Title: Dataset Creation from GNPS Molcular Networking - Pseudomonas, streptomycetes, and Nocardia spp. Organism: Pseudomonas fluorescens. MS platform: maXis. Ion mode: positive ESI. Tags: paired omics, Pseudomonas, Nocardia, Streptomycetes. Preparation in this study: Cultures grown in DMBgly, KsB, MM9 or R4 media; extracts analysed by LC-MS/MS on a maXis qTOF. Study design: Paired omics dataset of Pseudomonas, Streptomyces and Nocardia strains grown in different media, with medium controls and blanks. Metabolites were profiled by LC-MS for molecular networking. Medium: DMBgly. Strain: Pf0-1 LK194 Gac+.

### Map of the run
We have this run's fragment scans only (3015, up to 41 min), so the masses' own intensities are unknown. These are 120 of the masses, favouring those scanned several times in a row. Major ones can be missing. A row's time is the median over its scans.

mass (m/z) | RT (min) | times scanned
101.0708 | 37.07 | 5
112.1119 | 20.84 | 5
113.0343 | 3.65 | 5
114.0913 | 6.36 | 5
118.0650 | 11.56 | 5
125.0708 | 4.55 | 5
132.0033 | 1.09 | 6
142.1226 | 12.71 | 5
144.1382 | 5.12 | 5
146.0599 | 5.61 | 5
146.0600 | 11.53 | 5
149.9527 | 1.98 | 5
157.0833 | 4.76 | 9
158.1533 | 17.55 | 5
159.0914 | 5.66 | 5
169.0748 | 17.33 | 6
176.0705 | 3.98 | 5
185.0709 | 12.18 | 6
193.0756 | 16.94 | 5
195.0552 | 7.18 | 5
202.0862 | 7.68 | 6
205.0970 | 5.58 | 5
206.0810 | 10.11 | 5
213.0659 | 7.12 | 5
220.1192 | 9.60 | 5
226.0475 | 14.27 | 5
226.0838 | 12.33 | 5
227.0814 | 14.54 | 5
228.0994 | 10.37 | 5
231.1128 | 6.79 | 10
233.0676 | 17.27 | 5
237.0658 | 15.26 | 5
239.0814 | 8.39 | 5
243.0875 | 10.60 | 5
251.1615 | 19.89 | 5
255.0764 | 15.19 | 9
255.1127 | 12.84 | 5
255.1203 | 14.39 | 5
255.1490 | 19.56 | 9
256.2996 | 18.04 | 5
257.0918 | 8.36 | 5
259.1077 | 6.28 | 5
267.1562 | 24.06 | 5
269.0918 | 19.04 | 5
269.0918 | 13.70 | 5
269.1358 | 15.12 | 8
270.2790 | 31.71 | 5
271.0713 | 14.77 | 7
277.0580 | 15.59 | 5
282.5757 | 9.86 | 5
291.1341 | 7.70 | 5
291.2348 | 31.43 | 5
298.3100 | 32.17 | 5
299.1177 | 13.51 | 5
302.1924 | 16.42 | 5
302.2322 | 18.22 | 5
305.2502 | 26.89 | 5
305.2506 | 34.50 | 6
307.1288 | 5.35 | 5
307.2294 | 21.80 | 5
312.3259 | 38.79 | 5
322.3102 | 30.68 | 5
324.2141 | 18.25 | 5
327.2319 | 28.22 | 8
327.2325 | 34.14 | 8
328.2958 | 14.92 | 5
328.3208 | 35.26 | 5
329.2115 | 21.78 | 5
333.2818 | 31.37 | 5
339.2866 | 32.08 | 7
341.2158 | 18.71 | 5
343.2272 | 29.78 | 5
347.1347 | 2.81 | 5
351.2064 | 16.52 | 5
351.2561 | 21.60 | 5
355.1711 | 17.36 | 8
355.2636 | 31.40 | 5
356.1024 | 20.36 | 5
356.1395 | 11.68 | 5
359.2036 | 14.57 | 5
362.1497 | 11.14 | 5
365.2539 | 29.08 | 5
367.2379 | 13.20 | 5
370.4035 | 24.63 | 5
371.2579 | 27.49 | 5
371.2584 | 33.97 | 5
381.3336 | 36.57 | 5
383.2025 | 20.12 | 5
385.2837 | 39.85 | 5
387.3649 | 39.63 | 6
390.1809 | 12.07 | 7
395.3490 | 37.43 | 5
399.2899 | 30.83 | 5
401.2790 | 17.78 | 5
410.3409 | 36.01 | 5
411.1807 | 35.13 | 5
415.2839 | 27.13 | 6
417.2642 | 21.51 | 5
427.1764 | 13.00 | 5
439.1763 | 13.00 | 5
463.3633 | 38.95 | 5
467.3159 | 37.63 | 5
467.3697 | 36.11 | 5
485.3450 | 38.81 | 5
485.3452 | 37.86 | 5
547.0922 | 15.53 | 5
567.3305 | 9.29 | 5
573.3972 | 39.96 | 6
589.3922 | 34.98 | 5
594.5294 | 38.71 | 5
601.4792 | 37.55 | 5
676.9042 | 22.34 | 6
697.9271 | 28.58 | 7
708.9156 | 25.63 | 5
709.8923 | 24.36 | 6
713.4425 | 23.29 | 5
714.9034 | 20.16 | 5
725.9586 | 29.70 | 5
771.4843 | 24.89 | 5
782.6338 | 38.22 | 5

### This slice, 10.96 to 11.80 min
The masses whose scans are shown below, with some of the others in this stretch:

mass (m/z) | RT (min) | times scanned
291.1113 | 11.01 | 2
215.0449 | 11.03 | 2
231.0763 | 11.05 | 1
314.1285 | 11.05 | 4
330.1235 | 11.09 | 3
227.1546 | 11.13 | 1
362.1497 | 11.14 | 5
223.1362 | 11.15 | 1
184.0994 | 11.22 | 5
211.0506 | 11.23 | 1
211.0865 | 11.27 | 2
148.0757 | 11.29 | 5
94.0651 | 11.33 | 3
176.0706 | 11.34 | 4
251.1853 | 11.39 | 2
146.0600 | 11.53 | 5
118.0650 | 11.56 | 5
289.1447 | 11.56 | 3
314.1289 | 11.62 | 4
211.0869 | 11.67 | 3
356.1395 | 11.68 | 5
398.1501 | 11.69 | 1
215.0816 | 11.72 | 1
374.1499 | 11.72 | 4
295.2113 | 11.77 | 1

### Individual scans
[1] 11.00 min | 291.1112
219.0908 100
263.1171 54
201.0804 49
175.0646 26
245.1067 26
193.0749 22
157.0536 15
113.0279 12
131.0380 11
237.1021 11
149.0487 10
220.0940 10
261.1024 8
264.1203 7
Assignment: Probably not a sample metabolite as such: calcium adduct ion, CaC11H23O6+.

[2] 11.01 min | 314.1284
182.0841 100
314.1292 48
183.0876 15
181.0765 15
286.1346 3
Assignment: Tentatively 3-(9H-pyrido[3,4-b]indol-1-ylmethyl)-1,3-dihydroindol-2-one, O=C1Nc2ccccc2C1Cc1nccc2c1[nH]c1ccccc12 (C20H15N3O, [M+H]+).
Candidates for C20H15N3O [M+H]+, with the chance of each:
  3-(9H-pyrido[3,4-b]indol-1-ylmethyl)-1,3-dihydroindol-2-one, O=C1Nc2ccccc2C1Cc1nccc2c1[nH]c1ccccc12 0.66
  other 0.34

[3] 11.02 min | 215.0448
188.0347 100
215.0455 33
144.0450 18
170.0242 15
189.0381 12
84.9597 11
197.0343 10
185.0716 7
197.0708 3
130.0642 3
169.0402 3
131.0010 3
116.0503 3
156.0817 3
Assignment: Assigned product ions: 188.0347 C10H6NO3+, 144.0450 C9H6NO+. Ion C11H7N2O3+, likely [M+H]+ of C11H6N2O3; structure open.
Candidates for C11H6N2O3 [M+H]+, with the chance of each:
  1H-Pyrido[3,4-b]indole-1,3 4(2H,9H)-trione, O=C1N=C(O)c2[nH]c3ccccc3c2C1=O 0.17
  other 0.83

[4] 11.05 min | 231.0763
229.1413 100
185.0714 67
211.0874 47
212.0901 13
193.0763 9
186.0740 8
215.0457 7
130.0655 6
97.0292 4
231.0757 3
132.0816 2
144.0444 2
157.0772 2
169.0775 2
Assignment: Precursor loses CH2O2 to 185.0714. Assigned ions: 215.0457 C11H7N2O3+, 185.0714 C11H9N2O+, 130.0655 C9H8N+. Best ion formula, uncertain: C12H11N2O3+. Much of the strong signal is not assigned to this ion.

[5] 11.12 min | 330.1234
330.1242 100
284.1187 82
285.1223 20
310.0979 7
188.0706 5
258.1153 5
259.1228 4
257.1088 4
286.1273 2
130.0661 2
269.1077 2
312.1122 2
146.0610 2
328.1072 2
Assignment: Ion C20H16N3O2+, likely [M+H]+ of C20H15N3O2; structure open.
Candidates for C20H15N3O2 [M+H]+, with the chance of each:
  O=C(O)C1Cc2c([nH]c3ccccc23)C(c2c[nH]c3ccccc23)=N1 (in silico) 0.16
  O=C1NC(O)C2=C1N1c3ccccc3CC1c1[nH]c3ccccc3c12 0.06
  other 0.78

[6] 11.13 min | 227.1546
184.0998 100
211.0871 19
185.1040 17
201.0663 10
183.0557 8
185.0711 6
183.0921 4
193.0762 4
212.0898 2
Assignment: Ranked ion formulas (unconfirmed): C15H19N2+, score 0.50. The first would be C15H18N2 as [M+H]+. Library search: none.

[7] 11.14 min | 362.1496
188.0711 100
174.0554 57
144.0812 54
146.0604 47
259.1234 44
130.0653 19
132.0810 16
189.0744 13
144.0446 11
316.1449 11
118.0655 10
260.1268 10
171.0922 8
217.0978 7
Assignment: Assigned ions: 188.0711 C11H10NO2+, 174.0554 C10H8NO2+, 146.0604 C9H8NO+, 144.0812 C10H10N+. Ion C21H20N3O3+, likely [M+H]+ of C21H19N3O3; structure open.
Candidates for C21H19N3O3 [M+H]+, with the chance of each:
  Indole-3-acetyl-L-tryptophan, O=C(Cc1c[nH]c2ccccc12)NC(Cc1c[nH]c2ccccc12)C(=O)O 0.17
  O=C(CNC(Cc1c[nH]c2ccccc12)C(=O)O)c1c[nH]c2ccccc12 (in silico) 0.06
  other 0.77

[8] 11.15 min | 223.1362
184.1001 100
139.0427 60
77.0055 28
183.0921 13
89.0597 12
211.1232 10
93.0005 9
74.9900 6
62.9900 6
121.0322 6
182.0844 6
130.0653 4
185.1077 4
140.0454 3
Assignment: Peaks explained: 139.0427 C4H11O3S+, 93.0005 C2H5O2S+, 89.0597 C4H9O2+, 77.0055 C2H5OS+. Best ion formula, uncertain: C10H23O3S+. Much of the strong signal is not assigned to this ion.

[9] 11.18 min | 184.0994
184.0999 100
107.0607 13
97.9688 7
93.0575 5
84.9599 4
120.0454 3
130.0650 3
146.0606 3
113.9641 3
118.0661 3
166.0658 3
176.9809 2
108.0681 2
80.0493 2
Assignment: Low-mass fragments fit 130.0650 C9H8N+, 118.0661 C8H8N+. Possible markers: 130.0650 (indole methylene). No confident formula. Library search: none.

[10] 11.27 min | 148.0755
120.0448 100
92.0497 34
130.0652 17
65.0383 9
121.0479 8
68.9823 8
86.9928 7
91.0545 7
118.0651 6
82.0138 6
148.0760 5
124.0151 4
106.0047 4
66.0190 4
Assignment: Precursor loses H2O to 130.0652, C2H4 to 120.0448. Ion C9H10NO+, likely [M+H]+ of C9H9NO; structure open.

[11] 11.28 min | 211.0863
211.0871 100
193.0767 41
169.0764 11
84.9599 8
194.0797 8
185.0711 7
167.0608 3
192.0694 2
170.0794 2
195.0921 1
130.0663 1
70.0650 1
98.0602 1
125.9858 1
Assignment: Precursor loses H2O to 193.0767, C2H2O to 169.0764. Peaks explained: 193.0767 C13H9N2+, 185.0711 C11H9N2O+, 169.0764 C11H9N2+, 167.0608 C11H7N2+. Tentatively 1-acetyl beta carboline, CC(=O)c1nccc2c1[nH]c1ccccc12 or a related isomer (C13H10N2O, [M+H]+). Likely class: Harmala alkaloids.
Candidates for C13H10N2O [M+H]+, with the chance of each:
  1-acetyl beta carboline, CC(=O)c1nccc2c1[nH]c1ccccc12 0.35
  1-perimidin-4-ylideneethanol, CC(O)=c1ccc2cccc3ncnc1c23 0.07
  other 0.58

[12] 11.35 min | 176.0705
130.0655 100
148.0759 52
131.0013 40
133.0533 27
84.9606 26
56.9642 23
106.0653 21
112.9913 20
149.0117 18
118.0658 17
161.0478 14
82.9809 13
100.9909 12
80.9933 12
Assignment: Precursor loses CO to 148.0759, CH2O2 to 130.0655. Fragments: 148.0759 C9H10NO+, 130.0655 C9H8N+, 106.0653 C7H8N+. Ion C10H10NO2+, likely [M+H]+ of C10H9NO2; structure open.

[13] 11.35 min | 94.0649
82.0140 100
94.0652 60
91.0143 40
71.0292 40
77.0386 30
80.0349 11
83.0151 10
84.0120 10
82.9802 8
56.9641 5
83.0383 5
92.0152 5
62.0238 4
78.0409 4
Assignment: Precursor loses NH3 to 77.0386. The ion is C6H8N+. Much of the strong signal is not assigned to this ion.

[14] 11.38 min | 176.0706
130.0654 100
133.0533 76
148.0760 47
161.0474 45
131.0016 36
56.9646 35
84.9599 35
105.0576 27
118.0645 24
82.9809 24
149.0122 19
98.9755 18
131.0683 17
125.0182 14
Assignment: Fragments: 148.0760 C9H10NO+, 130.0654 C9H8N+, 118.0645 C8H8N+. The ion is C10H10NO2+.

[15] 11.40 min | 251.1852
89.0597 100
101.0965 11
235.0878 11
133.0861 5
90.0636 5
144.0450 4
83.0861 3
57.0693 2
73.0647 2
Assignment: Assigned product ions: 101.0965 C6H13O+, 89.0597 C4H9O2+. [M+H]+ of C12H26O5. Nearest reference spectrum Tetraethyleneglycol monobutyl ether, O(CCCC)CCOCCOCCOCCO; the fit is partial, so an isomer is as likely.

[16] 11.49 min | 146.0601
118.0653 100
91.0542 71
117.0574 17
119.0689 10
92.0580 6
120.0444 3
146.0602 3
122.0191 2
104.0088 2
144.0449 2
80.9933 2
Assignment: Fragment formulas: 118.0653 C8H8N+, 91.0542 C7H7+. The ion is C9H8NO+.

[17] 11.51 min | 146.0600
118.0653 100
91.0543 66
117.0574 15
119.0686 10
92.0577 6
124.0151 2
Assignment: Assigned ions: 118.0653 C8H8N+, 91.0543 C7H7+. The ion is C9H8NO+.

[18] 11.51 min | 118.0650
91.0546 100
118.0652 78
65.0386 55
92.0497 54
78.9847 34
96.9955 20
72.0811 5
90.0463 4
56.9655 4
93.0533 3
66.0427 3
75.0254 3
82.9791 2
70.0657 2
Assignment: Fragment formulas: 92.0497 C6H6N+, 91.0546 C7H7+, 65.0386 C5H5+. The ion is C8H8N+.

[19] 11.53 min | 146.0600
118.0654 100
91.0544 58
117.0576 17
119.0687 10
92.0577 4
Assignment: Fragments: 118.0654 C8H8N+, 91.0544 C7H7+. The ion is C9H8NO+.

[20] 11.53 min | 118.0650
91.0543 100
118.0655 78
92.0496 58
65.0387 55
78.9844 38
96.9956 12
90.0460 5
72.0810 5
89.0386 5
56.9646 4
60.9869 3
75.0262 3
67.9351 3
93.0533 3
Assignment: Assigned product ions: 92.0496 C6H6N+, 91.0543 C7H7+, 89.0386 C7H5+, 65.0387 C5H5+. The ion is C8H8N+.

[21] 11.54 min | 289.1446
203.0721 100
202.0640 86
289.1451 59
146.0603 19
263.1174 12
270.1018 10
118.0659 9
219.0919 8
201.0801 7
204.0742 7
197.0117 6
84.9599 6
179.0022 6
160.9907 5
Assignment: Best ion formula, uncertain: C12H26NaO4S+. Another ion of the same compound would help confirm this.

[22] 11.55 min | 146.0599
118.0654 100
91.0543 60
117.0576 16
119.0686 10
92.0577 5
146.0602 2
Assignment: Assigned ions: 118.0654 C8H8N+, 91.0543 C7H7+. The ion is C9H8NO+.

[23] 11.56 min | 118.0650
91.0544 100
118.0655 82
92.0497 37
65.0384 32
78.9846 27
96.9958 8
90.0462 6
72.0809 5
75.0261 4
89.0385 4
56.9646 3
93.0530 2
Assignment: Assigned product ions: 92.0497 C6H6N+, 91.0544 C7H7+, 89.0385 C7H5+, 65.0384 C5H5+. The ion is C8H8N+.

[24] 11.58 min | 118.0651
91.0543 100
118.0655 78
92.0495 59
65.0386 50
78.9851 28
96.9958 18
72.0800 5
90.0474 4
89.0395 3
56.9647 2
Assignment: Peaks explained: 92.0495 C6H6N+, 91.0543 C7H7+. The ion is C8H8N+.

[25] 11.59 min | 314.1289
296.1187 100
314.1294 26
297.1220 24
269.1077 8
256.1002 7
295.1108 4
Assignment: Assigned ions: 296.1187 C20H14N3+, 269.1077 C19H13N2+. Ion C20H16N3O+, likely [M+H]+ of C20H15N3O; structure open.
Candidates for C20H15N3O [M+H]+, with the chance of each:
  OC1CNc2c1c1c3ccccc3[nH]c1c1[nH]c3ccccc3c21 (in silico) 0.14
  other 0.86

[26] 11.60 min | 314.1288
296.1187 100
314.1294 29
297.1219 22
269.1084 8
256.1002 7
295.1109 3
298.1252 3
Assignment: Fragments: 296.1187 C20H14N3+, 269.1084 C19H13N2+. Ion C20H16N3O+, likely [M+H]+ of C20H15N3O; structure open.
Candidates for C20H15N3O [M+H]+, with the chance of each:
  OC1CNc2c1c1c3ccccc3[nH]c1c1[nH]c3ccccc3c21 (in silico) 0.14
  other 0.86

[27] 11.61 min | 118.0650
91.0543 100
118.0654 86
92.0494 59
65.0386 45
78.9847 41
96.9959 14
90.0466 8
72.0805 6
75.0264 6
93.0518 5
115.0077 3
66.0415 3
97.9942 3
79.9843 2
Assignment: Fragment formulas: 92.0494 C6H6N+, 91.0543 C7H7+, 65.0386 C5H5+. The ion is C8H8N+.

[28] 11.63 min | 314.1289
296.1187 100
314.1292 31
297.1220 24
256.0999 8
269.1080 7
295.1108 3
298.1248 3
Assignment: Ion C20H16N3O+, likely [M+H]+ of C20H15N3O; structure open.
Candidates for C20H15N3O [M+H]+, with the chance of each:
  OC1CNc2c1c1c3ccccc3[nH]c1c1[nH]c3ccccc3c21 (in silico) 0.14
  other 0.86

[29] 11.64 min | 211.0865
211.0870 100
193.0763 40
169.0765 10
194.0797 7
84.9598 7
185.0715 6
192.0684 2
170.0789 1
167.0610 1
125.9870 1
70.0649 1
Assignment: Fragment formulas: 193.0763 C13H9N2+, 169.0765 C11H9N2+. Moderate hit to 1-acetyl beta carboline, CC(=O)c1nccc2c1[nH]c1ccccc12; C13H10N2O as [M+H]+. The formula is firmer than the structure. (Alkaloids and derivatives / Harmala alkaloids)

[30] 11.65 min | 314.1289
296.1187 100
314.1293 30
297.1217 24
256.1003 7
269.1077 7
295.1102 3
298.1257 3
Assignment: Fragments: 296.1187 C20H14N3+, 269.1077 C19H13N2+. Ion C20H16N3O+, likely [M+H]+ of C20H15N3O; structure open.
Candidates for C20H15N3O [M+H]+, with the chance of each:
  OC1CNc2c1c1c3ccccc3[nH]c1c1[nH]c3ccccc3c21 (in silico) 0.14
  other 0.86

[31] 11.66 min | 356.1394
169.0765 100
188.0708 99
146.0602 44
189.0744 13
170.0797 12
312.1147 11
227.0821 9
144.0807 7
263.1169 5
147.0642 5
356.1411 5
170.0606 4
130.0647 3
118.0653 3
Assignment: Best ion formula, uncertain: C22H18N3O2+. Another ion of the same compound would help confirm this.

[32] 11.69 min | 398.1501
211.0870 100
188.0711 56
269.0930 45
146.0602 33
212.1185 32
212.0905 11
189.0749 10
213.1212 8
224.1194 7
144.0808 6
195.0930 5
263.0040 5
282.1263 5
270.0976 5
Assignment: Ranked ion formulas (unconfirmed): C19H23F3N3OS+, score 0.62. The first would be C19H22F3N3OS as [M+H]+. Assuming C19H23F3N3OS+: fragment formulas: 212.1185 C13H14N3+, 211.0870 C13H11N2O+, 195.0930 C10H12FN2O+, 188.0711 C6H13F3NS+, 146.0602 C9H8NO+, 144.0808 C10H10N+. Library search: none.

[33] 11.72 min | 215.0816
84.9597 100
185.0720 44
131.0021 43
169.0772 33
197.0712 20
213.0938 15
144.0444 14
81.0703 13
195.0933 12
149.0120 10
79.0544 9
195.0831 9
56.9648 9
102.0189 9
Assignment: Precursor loses H2O to 197.0712, CH2O to 185.0720, CH2O2 to 169.0772. The ion is C12H11N2O2+. This scan alone may not settle the call. Much of the strong signal is not assigned to this ion.

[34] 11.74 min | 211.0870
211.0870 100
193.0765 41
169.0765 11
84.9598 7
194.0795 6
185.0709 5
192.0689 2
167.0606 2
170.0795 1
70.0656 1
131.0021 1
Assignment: Fragments: 193.0765 C13H9N2+, 185.0709 C11H9N2O+, 169.0765 C11H9N2+. The ion is C13H11N2O+. Likely class: Harmala alkaloids.

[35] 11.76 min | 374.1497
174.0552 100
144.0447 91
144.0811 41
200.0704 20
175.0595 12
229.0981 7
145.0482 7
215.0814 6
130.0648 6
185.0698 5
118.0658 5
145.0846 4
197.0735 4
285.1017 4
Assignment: Assigned product ions: 200.0704 C12H10NO2+, 174.0552 C10H8NO2+, 144.0811 C10H10N+, 144.0447 C9H6NO+. Ion C22H20N3O3+, likely [M+H]+ of C22H19N3O3; structure open.

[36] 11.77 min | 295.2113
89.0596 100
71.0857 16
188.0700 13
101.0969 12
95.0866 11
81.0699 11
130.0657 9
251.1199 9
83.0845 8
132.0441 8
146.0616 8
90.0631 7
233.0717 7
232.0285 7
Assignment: Ion C14H31O6+, likely [M+H]+ of C14H30O6; structure open. Likely class: Organooxygen compounds. This scan alone may not settle the call.
Candidates for C14H30O6 [M+H]+, with the chance of each:
  2-[2-[2-[2-(2-butoxyethoxy)ethoxy]ethoxy]ethoxy]ethanol, CCCCOCCOCCOCCOCCOCCO 0.37
  other 0.63

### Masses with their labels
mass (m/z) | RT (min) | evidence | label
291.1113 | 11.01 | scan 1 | probably a calcium adduct ion
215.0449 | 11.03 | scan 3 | probably C11H6N2O3 [M+H]+
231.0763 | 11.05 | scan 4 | tentatively C12H11N2O3+ (the spectrum may be mixed)
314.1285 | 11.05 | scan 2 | tentatively 3-(9H-pyrido[3,4-b]indol-1-ylmethyl)-1,3-dihydroindol-2-one, C20H15N3O [M+H]+
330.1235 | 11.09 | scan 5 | probably C20H15N3O2 [M+H]+
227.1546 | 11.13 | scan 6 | unknown
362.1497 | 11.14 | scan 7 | probably C21H19N3O3 [M+H]+
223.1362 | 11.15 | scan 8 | tentatively C10H23O3S+ (the spectrum may be mixed)
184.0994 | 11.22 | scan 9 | unknown
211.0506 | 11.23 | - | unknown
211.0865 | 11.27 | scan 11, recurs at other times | tentatively 1-acetyl beta carboline or an isomer, C13H10N2O [M+H]+ (perhaps background, or a peak's tail)
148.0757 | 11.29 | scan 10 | probably C9H9NO [M+H]+
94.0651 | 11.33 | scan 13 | probably C6H8N+ (the spectrum may be mixed)
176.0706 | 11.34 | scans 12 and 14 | probably C10H9NO2 [M+H]+
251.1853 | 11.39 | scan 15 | tentatively Tetraethyleneglycol monobutyl ether or an isomer, C12H26O5 [M+H]+, usually a lab contaminant
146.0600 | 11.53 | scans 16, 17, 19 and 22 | C9H8NO+
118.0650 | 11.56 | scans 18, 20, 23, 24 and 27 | C8H8N+
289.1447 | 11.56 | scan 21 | tentatively C12H26NaO4S+
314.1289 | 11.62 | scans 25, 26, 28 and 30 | probably C20H15N3O [M+H]+
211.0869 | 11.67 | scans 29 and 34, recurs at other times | tentatively 1-acetyl beta carboline or an isomer, C13H10N2O [M+H]+ (perhaps background, or a peak's tail)
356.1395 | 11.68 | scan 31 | tentatively C22H18N3O2+
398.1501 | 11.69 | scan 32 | unknown
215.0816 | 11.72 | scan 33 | probably C12H11N2O2+ (the spectrum may be mixed)
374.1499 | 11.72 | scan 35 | probably C22H19N3O3 [M+H]+
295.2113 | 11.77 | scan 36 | probably C14H30O6 [M+H]+